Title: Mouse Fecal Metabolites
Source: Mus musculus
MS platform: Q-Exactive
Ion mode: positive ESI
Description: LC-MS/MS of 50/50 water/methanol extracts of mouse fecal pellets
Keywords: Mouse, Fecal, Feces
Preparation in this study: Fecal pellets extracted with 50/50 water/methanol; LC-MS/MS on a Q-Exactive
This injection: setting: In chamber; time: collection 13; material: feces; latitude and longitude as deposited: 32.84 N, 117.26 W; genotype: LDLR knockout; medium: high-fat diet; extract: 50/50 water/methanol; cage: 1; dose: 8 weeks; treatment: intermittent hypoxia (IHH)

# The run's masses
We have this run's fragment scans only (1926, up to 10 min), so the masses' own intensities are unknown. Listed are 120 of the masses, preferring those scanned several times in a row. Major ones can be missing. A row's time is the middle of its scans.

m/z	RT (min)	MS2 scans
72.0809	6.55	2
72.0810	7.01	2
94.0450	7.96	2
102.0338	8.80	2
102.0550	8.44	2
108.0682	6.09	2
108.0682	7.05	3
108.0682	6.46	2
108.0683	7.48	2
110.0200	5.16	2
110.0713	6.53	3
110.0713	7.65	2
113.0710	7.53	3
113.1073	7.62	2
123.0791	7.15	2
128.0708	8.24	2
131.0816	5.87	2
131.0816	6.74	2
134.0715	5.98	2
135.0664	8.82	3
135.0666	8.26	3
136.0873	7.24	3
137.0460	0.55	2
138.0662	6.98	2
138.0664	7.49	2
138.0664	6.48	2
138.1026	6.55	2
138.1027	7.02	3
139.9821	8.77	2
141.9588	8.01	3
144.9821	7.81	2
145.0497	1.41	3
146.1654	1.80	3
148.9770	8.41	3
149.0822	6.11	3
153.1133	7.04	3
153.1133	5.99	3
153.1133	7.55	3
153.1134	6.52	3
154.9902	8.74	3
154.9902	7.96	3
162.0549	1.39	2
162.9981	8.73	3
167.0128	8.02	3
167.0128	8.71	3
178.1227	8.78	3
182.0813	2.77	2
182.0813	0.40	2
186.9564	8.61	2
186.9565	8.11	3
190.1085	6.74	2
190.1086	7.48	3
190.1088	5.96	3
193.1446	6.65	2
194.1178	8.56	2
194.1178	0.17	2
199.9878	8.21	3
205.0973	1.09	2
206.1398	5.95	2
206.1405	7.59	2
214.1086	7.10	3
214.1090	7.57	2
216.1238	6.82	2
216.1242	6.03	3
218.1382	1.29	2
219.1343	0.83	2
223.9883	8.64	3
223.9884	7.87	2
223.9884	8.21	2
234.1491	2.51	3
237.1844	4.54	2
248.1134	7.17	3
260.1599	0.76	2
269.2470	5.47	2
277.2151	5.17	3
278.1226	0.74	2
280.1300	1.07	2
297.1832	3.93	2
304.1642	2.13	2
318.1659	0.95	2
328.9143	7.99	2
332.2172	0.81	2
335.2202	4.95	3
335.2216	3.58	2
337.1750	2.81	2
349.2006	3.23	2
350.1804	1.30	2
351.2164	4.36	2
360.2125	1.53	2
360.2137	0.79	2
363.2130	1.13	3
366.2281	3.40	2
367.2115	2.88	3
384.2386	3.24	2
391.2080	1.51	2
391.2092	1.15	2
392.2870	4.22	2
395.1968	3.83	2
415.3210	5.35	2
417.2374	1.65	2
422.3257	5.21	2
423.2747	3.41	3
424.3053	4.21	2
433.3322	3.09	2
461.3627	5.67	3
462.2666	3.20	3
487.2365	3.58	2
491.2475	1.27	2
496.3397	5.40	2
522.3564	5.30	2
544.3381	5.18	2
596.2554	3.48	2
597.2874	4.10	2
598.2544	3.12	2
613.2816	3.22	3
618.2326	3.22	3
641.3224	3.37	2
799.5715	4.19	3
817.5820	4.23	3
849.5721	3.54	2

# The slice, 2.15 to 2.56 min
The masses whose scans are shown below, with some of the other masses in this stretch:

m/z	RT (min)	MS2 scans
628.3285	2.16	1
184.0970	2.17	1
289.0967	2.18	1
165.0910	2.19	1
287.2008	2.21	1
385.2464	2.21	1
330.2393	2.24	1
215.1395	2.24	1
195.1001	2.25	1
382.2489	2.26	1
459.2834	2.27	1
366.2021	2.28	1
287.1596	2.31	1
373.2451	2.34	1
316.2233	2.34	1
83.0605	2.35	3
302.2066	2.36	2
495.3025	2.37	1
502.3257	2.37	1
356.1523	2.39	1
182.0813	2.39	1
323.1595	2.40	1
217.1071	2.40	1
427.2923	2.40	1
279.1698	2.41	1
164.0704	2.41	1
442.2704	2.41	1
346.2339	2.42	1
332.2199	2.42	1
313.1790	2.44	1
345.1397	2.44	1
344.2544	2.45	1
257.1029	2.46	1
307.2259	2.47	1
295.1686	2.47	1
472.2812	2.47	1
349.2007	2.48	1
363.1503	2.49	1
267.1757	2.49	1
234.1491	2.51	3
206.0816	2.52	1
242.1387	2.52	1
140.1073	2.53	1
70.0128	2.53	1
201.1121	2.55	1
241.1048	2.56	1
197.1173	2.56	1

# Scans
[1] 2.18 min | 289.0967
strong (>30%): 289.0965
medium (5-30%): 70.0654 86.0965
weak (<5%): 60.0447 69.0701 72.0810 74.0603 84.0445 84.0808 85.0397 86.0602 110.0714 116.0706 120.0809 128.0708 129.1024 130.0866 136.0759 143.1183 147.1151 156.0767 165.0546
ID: Low-mass fragments fit 120.0809 C8H10N+, 116.0706 C5H10NO2+, 86.0965 C5H12N+, 86.0602 C4H8NO+, 85.0397 C3H5N2O+, 84.0808 C5H10N+, 84.0445 C4H6NO+, 74.0603 C3H8NO+, 72.0810 C4H10N+, 70.0654 C4H8N+, 69.0701 C5H9+, 60.0447 C2H6NO+. Possible markers: 120.0809 (phenylalanine immonium), 86.0965 (leucine or isoleucine immonium), 84.0808 (lysine or pipecolate immonium). Formula candidates: C10H17N4O4S+, score 0.09. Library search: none.

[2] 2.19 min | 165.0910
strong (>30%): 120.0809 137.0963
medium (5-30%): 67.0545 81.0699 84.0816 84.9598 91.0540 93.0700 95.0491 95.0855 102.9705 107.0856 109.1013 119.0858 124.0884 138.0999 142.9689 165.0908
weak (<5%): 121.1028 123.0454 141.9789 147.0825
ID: Neutral losses: CO to 137.0963. Low-mass fragments fit 120.0809 C8H10N+, 119.0858 C9H11+, 109.1013 C8H13+, 107.0856 C8H11+, 95.0855 C7H11+, 93.0700 C7H9+, 91.0540 C7H7+, 84.0816 C5H10N+, 81.0699 C6H9+, 67.0545 C5H7+. Possible markers: 120.0809 (phenylalanine immonium). No confident formula. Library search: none.

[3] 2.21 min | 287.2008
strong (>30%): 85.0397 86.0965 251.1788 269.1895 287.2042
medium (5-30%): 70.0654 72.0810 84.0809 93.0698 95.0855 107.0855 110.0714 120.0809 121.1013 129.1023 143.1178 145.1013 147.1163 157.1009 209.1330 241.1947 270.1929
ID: Neutral losses: H2O to 269.1895, 2 H2O to 251.1788, CH2O2 to 241.1947. Low-mass fragments fit 157.1009 C12H13+, 147.1163 C11H15+, 145.1013 C11H13+, 121.1013 C9H13+, 107.0855 C8H11+, 95.0855 C7H11+, 93.0698 C7H9+, 86.0965 C5H12N+, 85.0397 C3H5N2O+, 84.0809 C5H10N+, 72.0810 C4H10N+, 70.0654 C4H8N+. Possible markers: 86.0965 (leucine or isoleucine immonium), 84.0809 (lysine or pipecolate immonium), 70.0654 (proline immonium). No confident formula. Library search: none.

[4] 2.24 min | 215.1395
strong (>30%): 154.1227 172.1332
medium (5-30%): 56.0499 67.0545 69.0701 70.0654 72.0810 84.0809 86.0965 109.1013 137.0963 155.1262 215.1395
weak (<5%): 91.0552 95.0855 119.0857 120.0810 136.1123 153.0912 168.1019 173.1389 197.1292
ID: Likely Dethiobiotin, CC1NC(=O)NC1CCCCCC(=O)O (C10H18N2O3, [M+H]+). Estimated probability 0.77.
Peak formulas, by exact mass: 56.0499 C3H6N+ loss of C7H13NO3; 67.0545 C5H7+ loss of C5H12N2O3; 69.0701 C5H9+ loss of C5H10N2O3; 70.0654 C4H8N+ loss of C6H11NO3; 72.0810 C4H10N+ loss of C6H9NO3; 84.0809 C5H10N+ loss of C5H9NO3; 86.0965 C5H12N+ loss of C5H7NO3; 95.0855 C7H11+ loss of C3H8N2O3; 109.1013 C8H13+ loss of C2H6N2O3; 119.0857 C9H11+; 137.0963 C9H13O+ loss of CH6N2O2; 154.1227 C9H16NO+ loss of CH3NO2; 172.1332 C9H18NO2+ loss of HNCO; 215.1395 C10H19N2O3+ precursor
Ranked candidates for C10H18N2O3 [M+H]+: Dethiobiotin, CC1NC(=O)NC1CCCCCC(=O)O: 77%; other: 23%

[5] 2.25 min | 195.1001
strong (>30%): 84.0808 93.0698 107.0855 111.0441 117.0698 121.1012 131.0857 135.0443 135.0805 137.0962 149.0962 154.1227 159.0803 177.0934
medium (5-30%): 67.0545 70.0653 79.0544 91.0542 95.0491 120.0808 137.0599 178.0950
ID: Neutral losses: 2 H2O to 159.0803. Low-mass fragments fit 131.0857 C10H11+, 121.1012 C9H13+, 120.0808 C8H10N+, 117.0698 C9H9+, 107.0855 C8H11+, 93.0698 C7H9+, 91.0542 C7H7+, 84.0808 C5H10N+, 79.0544 C6H7+, 70.0653 C4H8N+, 67.0545 C5H7+. Possible markers: 120.0808 (phenylalanine immonium), 91.0542 (benzyl or tropylium), 84.0808 (lysine or pipecolate immonium). No confident formula. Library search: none.

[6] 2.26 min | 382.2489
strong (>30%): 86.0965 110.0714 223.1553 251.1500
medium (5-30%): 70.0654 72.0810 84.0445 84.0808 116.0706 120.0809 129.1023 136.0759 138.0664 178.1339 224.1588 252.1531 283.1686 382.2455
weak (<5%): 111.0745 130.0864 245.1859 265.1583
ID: Low-mass fragments fit 120.0809 C8H10N+, 116.0706 C5H10NO2+, 86.0965 C5H12N+, 84.0808 C5H10N+, 84.0445 C4H6NO+, 72.0810 C4H10N+, 70.0654 C4H8N+. Possible markers: 120.0809 (phenylalanine immonium), 86.0965 (leucine or isoleucine immonium), 70.0654 (proline immonium). Formula candidates: C23H32N3O2+, score 0.31. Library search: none.

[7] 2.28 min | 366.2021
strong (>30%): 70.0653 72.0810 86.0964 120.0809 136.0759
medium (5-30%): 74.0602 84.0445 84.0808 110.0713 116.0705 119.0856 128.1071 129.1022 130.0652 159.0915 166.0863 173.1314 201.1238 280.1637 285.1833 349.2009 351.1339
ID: Tentatively Ser-Ile-Phe, CCC(C)C(NC(=O)C(N)CO)C(=O)NC(Cc1ccccc1)C(=O)O or a related isomer (C18H27N3O5, [M+H]+). Estimated probability 0.52.
Peak formulas, by exact mass: 70.0653 C4H8N+; 72.0810 C4H10N+; 74.0602 C3H8NO+; 84.0445 C4H6NO+; 84.0808 C5H10N+; 86.0964 C5H12N+; 110.0713 C5H8N3+; 116.0705 C5H10NO2+; 119.0856 C9H11+; 120.0809 C8H10N+; 128.1071 C7H14NO+; 129.1022 C6H13N2O+; 130.0652 C9H8N+; 136.0759 C8H10NO+; 159.0915 C10H11N2+; 166.0863 C9H12NO2+; 173.1314 C13H17+ loss of C5H11N3O5; 201.1238 C9H17N2O3+ loss of C9H11NO2; 280.1637 C14H22N3O3+ loss of C4H6O2

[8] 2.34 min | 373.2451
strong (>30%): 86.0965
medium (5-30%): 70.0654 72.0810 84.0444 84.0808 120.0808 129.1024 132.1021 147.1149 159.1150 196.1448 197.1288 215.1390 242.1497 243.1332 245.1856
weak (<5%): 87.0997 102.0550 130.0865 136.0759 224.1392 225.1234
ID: Tentatively Gln-Leu-Ile, CCC(C)C(NC(=O)C(CC(C)C)NC(=O)C(N)CCC(N)=O)C(=O)O or a related isomer (C17H32N4O5, [M+H]+). Estimated probability 0.51.
Peak formulas, by exact mass: 70.0654 C4H8N+; 72.0810 C4H10N+; 84.0444 C4H6NO+; 84.0808 C5H10N+; 86.0965 C5H12N+; 120.0808 C8H10N+; 129.1024 C6H13N2O+; 130.0865 C6H12NO2+; 132.1021 C6H14NO2+; 136.0759 C8H10NO+; 196.1448 C10H18N3O+ loss of C7H15NO4; 197.1288 C10H17N2O2+ loss of C7H16N2O3; 215.1390 C10H19N2O3+ loss of C7H14N2O2; 242.1497 C11H20N3O3+ loss of C6H13NO2; 243.1332 C11H19N2O4+ loss of C6H14N2O; 245.1856 C12H25N2O3+ loss of C5H8N2O2

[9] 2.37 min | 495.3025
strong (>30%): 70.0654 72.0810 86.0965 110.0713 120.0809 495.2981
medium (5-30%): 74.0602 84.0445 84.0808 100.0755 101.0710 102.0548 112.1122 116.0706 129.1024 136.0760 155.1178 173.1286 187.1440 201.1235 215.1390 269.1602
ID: Low-mass fragments fit 120.0809 C8H10N+, 116.0706 C5H10NO2+, 112.1122 C7H14N+, 102.0548 C4H8NO2+, 101.0710 C4H9N2O+, 86.0965 C5H12N+, 84.0808 C5H10N+, 84.0445 C4H6NO+, 74.0602 C3H8NO+, 72.0810 C4H10N+, 70.0654 C4H8N+. Possible markers: 120.0809 (phenylalanine immonium), 86.0965 (leucine or isoleucine immonium), 84.0808 (lysine or pipecolate immonium). No confident formula. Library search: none.

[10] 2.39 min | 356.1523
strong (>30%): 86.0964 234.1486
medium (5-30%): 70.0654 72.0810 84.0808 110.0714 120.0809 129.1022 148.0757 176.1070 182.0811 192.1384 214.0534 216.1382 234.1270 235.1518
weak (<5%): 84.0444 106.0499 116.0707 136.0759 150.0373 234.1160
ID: Formula candidates: C17H26NO5S+, score 0.53. If C17H26NO5S+: peaks explained: 234.1486 C14H20NO2+, 216.1382 C14H18NO+, 214.0534 C9H12NO3S+, 192.1384 C12H18NO+, 182.0811 C9H12NO3+, 176.1070 C11H14NO+, 150.0373 C8H8NS+, 148.0757 C9H10NO+, 136.0759 C8H10NO+, 120.0809 C8H10N+, 86.0964 C5H12N+, 84.0808 C5H10N+, 84.0444 C4H6NO+, 72.0810 C4H10N+, 70.0654 C4H8N+. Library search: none.

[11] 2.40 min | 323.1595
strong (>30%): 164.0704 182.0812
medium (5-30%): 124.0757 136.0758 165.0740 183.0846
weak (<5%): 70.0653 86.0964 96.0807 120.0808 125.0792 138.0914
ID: Tentative composition C16H23N2O5+. Estimated probability 0.51.
Peak formulas, by exact mass: 86.0964 C5H12N+; 124.0757 C7H10NO+ loss of C9H13NO4; 136.0758 C8H10NO+ loss of C8H13NO4; 164.0704 C9H10NO2+ loss of C7H13NO3; 182.0812 C9H12NO3+ loss of C7H11NO2

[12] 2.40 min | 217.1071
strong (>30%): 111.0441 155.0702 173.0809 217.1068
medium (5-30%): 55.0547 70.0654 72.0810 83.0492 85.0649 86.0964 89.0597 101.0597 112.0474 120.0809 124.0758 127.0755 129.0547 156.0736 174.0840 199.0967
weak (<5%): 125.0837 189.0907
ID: Neutral losses: H2O to 199.0967. Low-mass fragments fit 120.0809 C8H10N+, 89.0597 C4H9O2+, 86.0964 C5H12N+, 72.0810 C4H10N+, 70.0654 C4H8N+, 55.0547 C4H7+. Possible markers: 89.0597 (polyethylene glycol unit). No confident formula. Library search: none.

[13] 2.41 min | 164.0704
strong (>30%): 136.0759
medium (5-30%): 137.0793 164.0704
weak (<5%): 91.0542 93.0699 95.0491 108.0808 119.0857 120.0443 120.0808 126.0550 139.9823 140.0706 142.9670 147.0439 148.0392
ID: The ion is C9H10NO2+. This scan alone may not settle the call. Estimated probability 0.98.
Peak formulas, by exact mass: 120.0808 C8H10N+ loss of CO2; 136.0759 C8H10NO+ loss of CO; 164.0704 C9H10NO2+ precursor

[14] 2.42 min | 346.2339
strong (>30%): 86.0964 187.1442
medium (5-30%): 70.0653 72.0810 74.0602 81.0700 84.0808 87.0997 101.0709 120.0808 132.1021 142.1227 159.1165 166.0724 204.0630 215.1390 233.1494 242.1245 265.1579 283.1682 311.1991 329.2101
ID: C16H32N3O5+; most likely C16H31N3O5 as [M+H]+. No structure assigned. Estimated probability 0.92.
Peak formulas, by exact mass: 70.0653 C4H8N+; 72.0810 C4H10N+; 74.0602 C3H8NO+; 81.0700 C6H9+; 84.0808 C5H10N+; 86.0964 C5H12N+; 101.0709 C4H9N2O+; 120.0808 C8H10N+; 132.1021 C6H14NO2+; 142.1227 C8H16NO+; 159.1165 C12H15+; 187.1442 C9H19N2O2+ loss of C7H13NO3; 215.1390 C10H19N2O3+ loss of C6H13NO2; 233.1494 C10H21N2O4+ loss of C6H11NO; 242.1245 C11H18N2O4+•
Ranked candidates for C16H31N3O5 [M+H]+: Thr-Ile-Ile, CCC(C)C(NC(=O)C(NC(=O)C(N)C(C)O)C(C)CC)C(=O)O: 18%; Thr-Leu-Ile, CCC(C)C(NC(=O)C(CC(C)C)NC(=O)C(N)C(C)O)C(=O)O: 5%; Thr-Ile-Leu, CCC(C)C(NC(=O)C(N)C(C)O)C(=O)NC(CC(C)C)C(=O)O: 4%; other: 73%

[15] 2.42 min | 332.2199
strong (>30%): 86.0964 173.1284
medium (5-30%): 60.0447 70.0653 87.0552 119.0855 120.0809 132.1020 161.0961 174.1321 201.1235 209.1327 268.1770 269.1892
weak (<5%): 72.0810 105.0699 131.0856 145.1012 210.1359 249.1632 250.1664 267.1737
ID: Tentatively Ser-Ile-Leu, CCC(C)C(NC(=O)C(N)CO)C(=O)NC(CC(C)C)C(=O)O or a related isomer (C15H29N3O5, [M+H]+). Estimated probability 0.51.
Peak formulas, by exact mass: 60.0447 C2H6NO+; 70.0653 C4H8N+; 72.0810 C4H10N+; 86.0964 C5H12N+; 87.0552 C3H7N2O+; 105.0699 C8H9+; 119.0855 C9H11+; 120.0809 C8H10N+; 132.1020 C6H14NO2+; 145.1012 C11H13+; 161.0961 C11H13O+; 173.1284 C8H17N2O2+ loss of C7H13NO3; 201.1235 C9H17N2O3+ loss of C6H13NO2; 250.1664 C11H24NO5+ loss of C4H6N2

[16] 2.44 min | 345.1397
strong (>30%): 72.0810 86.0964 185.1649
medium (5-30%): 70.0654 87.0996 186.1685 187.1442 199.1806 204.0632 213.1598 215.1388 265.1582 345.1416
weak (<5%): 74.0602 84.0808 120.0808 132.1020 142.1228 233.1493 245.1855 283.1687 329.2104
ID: Low-mass fragments fit 86.0964 C5H12N+, 72.0810 C4H10N+, 70.0654 C4H8N+. Possible markers: 86.0964 (leucine or isoleucine immonium). No confident formula. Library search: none.

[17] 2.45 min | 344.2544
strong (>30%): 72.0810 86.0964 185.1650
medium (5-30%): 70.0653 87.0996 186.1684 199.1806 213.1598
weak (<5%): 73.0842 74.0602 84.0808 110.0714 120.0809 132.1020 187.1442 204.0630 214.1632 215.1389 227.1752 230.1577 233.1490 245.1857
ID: C17H34N3O4+; most likely C17H33N3O4 as [M+H]+. No structure assigned. Estimated probability 0.99.
Peak formulas, by exact mass: 70.0653 C4H8N+; 72.0810 C4H10N+; 86.0964 C5H12N+; 185.1650 C10H21N2O+ loss of C7H13NO3; 187.1442 C9H19N2O2+ loss of C8H15NO2; 199.1806 C11H23N2O+ loss of C6H11NO3; 213.1598 C11H21N2O2+ loss of C6H13NO2
Ranked candidates for C17H33N3O4 [M+H]+: Val-Ile-Ile, CCC(C)C(NC(=O)C(NC(=O)C(N)C(C)C)C(C)CC)C(=O)O: 6%; Val-Ile-Leu, CCC(C)C(NC(=O)C(N)C(C)C)C(=O)NC(CC(C)C)C(=O)O: 4%; Val-Leu-Ile, CCC(C)C(NC(=O)C(CC(C)C)NC(=O)C(N)C(C)C)C(=O)O: 3%; other: 87%

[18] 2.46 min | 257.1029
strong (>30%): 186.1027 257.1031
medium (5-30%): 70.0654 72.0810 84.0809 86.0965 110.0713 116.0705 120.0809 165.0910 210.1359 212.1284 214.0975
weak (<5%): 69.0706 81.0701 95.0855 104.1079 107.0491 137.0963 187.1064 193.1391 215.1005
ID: [M+H]+ of C13H12N4O2; best candidate, uncertain: Lumiflavin, Cc1cc2nc3c(O)nc(=O)nc-3n(C)c2cc1C. Estimated probability 0.58.
Peak formulas, by exact mass: 69.0706 C5H9+ loss of C8H4N4O2; 70.0654 C4H8N+ loss of C9H5N3O2; 81.0701 C6H9+ loss of C7H4N4O2; 107.0491 C7H7O+ loss of C6H6N4O; 110.0713 C5H8N3+ loss of C8H5NO2; 120.0809 C8H10N+ loss of C5H3N3O2; 186.1027 C11H12N3+ loss of C2HNO2; 214.0975 C12H12N3O+ loss of HNCO; 257.1031 C13H13N4O2+ precursor
Ranked candidates for C13H12N4O2 [M+H]+: Lumiflavin, Cc1cc2nc3c(O)nc(=O)nc-3n(C)c2cc1C: 58%; 1,7,8-trimethylbenzo[g]pteridine-2,4-dione, Cc1cc2nc3c(=O)[nH]c(=O)n(C)c3nc2cc1C: 3%; 8,9,10-trimethylbenzo[g]pteridine-2,4-dione, Cc1ccc2nc3c(=O)[nH]c(=O)nc-3n(C)c2c1C: 3%; other: 36%

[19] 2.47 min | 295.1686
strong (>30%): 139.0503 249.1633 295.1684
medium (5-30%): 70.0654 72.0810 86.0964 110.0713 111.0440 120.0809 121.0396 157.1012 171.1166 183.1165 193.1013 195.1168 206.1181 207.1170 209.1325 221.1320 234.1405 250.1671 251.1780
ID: Neutral losses: CH2O2 to 249.1633. Low-mass fragments fit 171.1166 C13H15+, 157.1012 C12H13+, 120.0809 C8H10N+, 86.0964 C5H12N+, 72.0810 C4H10N+, 70.0654 C4H8N+. Possible markers: 86.0964 (leucine or isoleucine immonium). Formula candidates: C12H27N2O4S+, score 0.13. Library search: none.

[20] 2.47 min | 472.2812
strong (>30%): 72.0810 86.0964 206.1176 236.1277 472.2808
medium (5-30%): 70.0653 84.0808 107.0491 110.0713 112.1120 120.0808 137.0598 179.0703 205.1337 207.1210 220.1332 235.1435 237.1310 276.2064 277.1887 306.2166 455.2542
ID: C26H38N3O5+; most likely C26H37N3O5 as [M+H]+. No structure assigned. This scan alone may not settle the call. Estimated probability 0.87.
Peak formulas, by exact mass: 70.0653 C4H8N+; 72.0810 C4H10N+; 84.0808 C5H10N+; 86.0964 C5H12N+; 107.0491 C7H7O+; 110.0713 C5H8N3+; 112.1120 C7H14N+; 120.0808 C8H10N+; 137.0598 C8H9O2+; 179.0703 C10H11O3+; 205.1337 C12H17N2O+; 206.1176 C12H16NO2+; 220.1332 C13H18NO2+; 235.1435 C13H19N2O2+; 236.1277 C13H18NO3+; 276.2064 C16H26N3O+ loss of C10H12O4; 306.2166 C17H28N3O2+ loss of C9H10O3; 455.2542 C26H35N2O5+ loss of NH3; 472.2808 C26H38N3O5+ precursor
Ranked candidates for C26H37N3O5 [M+H]+: COc1cc(CCC(=O)NCCCN(CCCCN)C(=O)CCc2ccc(O)cc2)ccc1O (in silico): 10%; COc1cc(CCC(=O)N(CCCCN)CCCNC(=O)CCc2ccc(O)cc2)ccc1O (in silico): 4%; other: 86%

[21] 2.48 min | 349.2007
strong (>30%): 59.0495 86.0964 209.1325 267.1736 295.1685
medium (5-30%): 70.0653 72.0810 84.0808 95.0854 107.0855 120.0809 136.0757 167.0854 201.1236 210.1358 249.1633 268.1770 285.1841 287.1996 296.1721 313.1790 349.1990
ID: Neutral losses: 2 H2O to 313.1790, 3 H2O to 295.1685. Low-mass fragments fit 120.0809 C8H10N+, 107.0855 C8H11+, 95.0854 C7H11+, 86.0964 C5H12N+, 84.0808 C5H10N+, 72.0810 C4H10N+, 70.0653 C4H8N+, 59.0495 C3H7O+. Possible markers: 86.0964 (leucine or isoleucine immonium), 70.0653 (proline immonium). No confident formula. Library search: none.

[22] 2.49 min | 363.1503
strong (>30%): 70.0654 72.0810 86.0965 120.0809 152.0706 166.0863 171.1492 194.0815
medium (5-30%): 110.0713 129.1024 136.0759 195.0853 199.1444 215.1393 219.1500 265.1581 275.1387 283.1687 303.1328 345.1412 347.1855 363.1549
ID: Low-mass fragments fit 120.0809 C8H10N+, 86.0965 C5H12N+, 72.0810 C4H10N+, 70.0654 C4H8N+. Possible markers: 120.0809 (phenylalanine immonium), 86.0965 (leucine or isoleucine immonium), 70.0654 (proline immonium). Formula candidates: C15H28N2O4PS+, score 0.19; C14H27N4O3S2+, score 0.10. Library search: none.

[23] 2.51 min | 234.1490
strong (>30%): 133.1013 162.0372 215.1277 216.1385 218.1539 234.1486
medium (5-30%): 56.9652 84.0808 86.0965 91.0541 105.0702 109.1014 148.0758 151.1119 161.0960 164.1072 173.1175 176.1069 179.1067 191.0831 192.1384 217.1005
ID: Tentative composition C14H20NO2+. Estimated probability 0.84.
Peak formulas, by exact mass: 84.0808 C5H10N+ loss of C9H10O2; 86.0965 C5H12N+ loss of C9H8O2; 91.0541 C7H7+ loss of C7H13NO2; 105.0702 C8H9+ loss of C6H11NO2; 109.1014 C8H13+ loss of C6H7NO2; 133.1013 C10H13+ loss of C4H7NO2; 148.0758 C9H10NO+ loss of C5H10O; 151.1119 C10H15O+ loss of C4H5NO; 161.0960 C11H13O+ loss of C3H7NO; 164.1072 C10H14NO+ loss of C4H6O; 176.1069 C11H14NO+ loss of C3H6O; 179.1067 C11H15O2+ loss of C3H5N; 192.1384 C12H18NO+ loss of C2H2O; 216.1385 C14H18NO+ loss of H2O; 234.1486 C14H20NO2+ precursor

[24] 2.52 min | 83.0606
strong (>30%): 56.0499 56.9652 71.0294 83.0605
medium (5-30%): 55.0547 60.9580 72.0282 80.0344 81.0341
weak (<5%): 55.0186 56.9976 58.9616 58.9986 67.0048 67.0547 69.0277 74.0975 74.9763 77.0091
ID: The ion is C4H7N2+. This scan alone may not settle the call.

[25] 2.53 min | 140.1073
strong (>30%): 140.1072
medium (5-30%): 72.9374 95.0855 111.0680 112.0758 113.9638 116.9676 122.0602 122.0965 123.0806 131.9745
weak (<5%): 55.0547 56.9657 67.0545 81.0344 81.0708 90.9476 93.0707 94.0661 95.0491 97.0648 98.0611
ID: The ion is C8H14NO+. Estimated probability 0.91.
Peak formulas, by exact mass: 55.0547 C4H7+ loss of C4H7NO; 67.0545 C5H7+ loss of C3H7NO; 81.0344 C5H5O+ loss of C3H9N; 81.0708 C6H9+ loss of C2H5NO; 93.0707 C7H9+ loss of CH5NO; 94.0661 C6H8N+ loss of C2H6O; 95.0491 C6H7O+ loss of C2H7N; 95.0855 C7H11+ loss of CH3NO; 97.0648 C6H9O+ loss of C2H5N; 98.0611 C5H8NO+ loss of C3H6; 112.0758 C6H10NO+ loss of C2H4; 122.0965 C8H12N+ loss of H2O; 123.0806 C8H11O+ loss of NH3; 140.1072 C8H14NO+ precursor

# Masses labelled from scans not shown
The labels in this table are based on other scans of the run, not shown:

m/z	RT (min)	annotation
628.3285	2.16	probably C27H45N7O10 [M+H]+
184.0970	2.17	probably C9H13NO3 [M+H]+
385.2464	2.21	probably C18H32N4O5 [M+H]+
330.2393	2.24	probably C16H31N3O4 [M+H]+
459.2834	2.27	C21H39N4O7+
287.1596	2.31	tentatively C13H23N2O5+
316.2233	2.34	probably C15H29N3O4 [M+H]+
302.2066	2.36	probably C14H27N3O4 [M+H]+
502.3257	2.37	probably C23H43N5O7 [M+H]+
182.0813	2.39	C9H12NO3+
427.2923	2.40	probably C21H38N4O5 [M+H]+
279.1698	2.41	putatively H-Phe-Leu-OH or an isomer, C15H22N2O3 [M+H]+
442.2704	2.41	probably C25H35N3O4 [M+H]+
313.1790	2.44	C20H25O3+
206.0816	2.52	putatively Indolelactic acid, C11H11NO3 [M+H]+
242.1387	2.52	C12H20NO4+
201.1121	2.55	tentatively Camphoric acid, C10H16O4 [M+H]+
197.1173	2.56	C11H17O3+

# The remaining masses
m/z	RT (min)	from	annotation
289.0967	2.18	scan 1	unassigned
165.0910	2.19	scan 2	unassigned
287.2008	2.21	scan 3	unassigned
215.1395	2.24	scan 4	likely Dethiobiotin, C10H18N2O3 [M+H]+
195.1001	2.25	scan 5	unassigned
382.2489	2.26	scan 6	unassigned
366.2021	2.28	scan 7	tentatively Ser-Ile-Phe or an isomer, C18H27N3O5 [M+H]+
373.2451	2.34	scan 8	tentatively Gln-Leu-Ile or an isomer, C17H32N4O5 [M+H]+
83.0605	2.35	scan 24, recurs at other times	probably C4H7N2+ (perhaps background, or a peak's tail)
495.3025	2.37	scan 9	unassigned
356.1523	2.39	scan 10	unassigned
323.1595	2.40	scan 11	tentatively C16H23N2O5+
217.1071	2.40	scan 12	unassigned
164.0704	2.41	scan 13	probably C9H10NO2+
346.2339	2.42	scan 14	probably C16H31N3O5 [M+H]+
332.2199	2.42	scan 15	tentatively Ser-Ile-Leu or an isomer, C15H29N3O5 [M+H]+
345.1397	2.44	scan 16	unassigned
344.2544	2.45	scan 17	probably C17H33N3O4 [M+H]+
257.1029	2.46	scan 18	tentatively Lumiflavin, C13H12N4O2 [M+H]+
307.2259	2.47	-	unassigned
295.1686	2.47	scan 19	unassigned
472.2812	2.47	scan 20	probably C26H37N3O5 [M+H]+
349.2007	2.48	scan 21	unassigned
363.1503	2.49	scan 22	unassigned
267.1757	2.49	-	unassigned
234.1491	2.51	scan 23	tentatively C14H20NO2+
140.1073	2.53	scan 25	C8H14NO+
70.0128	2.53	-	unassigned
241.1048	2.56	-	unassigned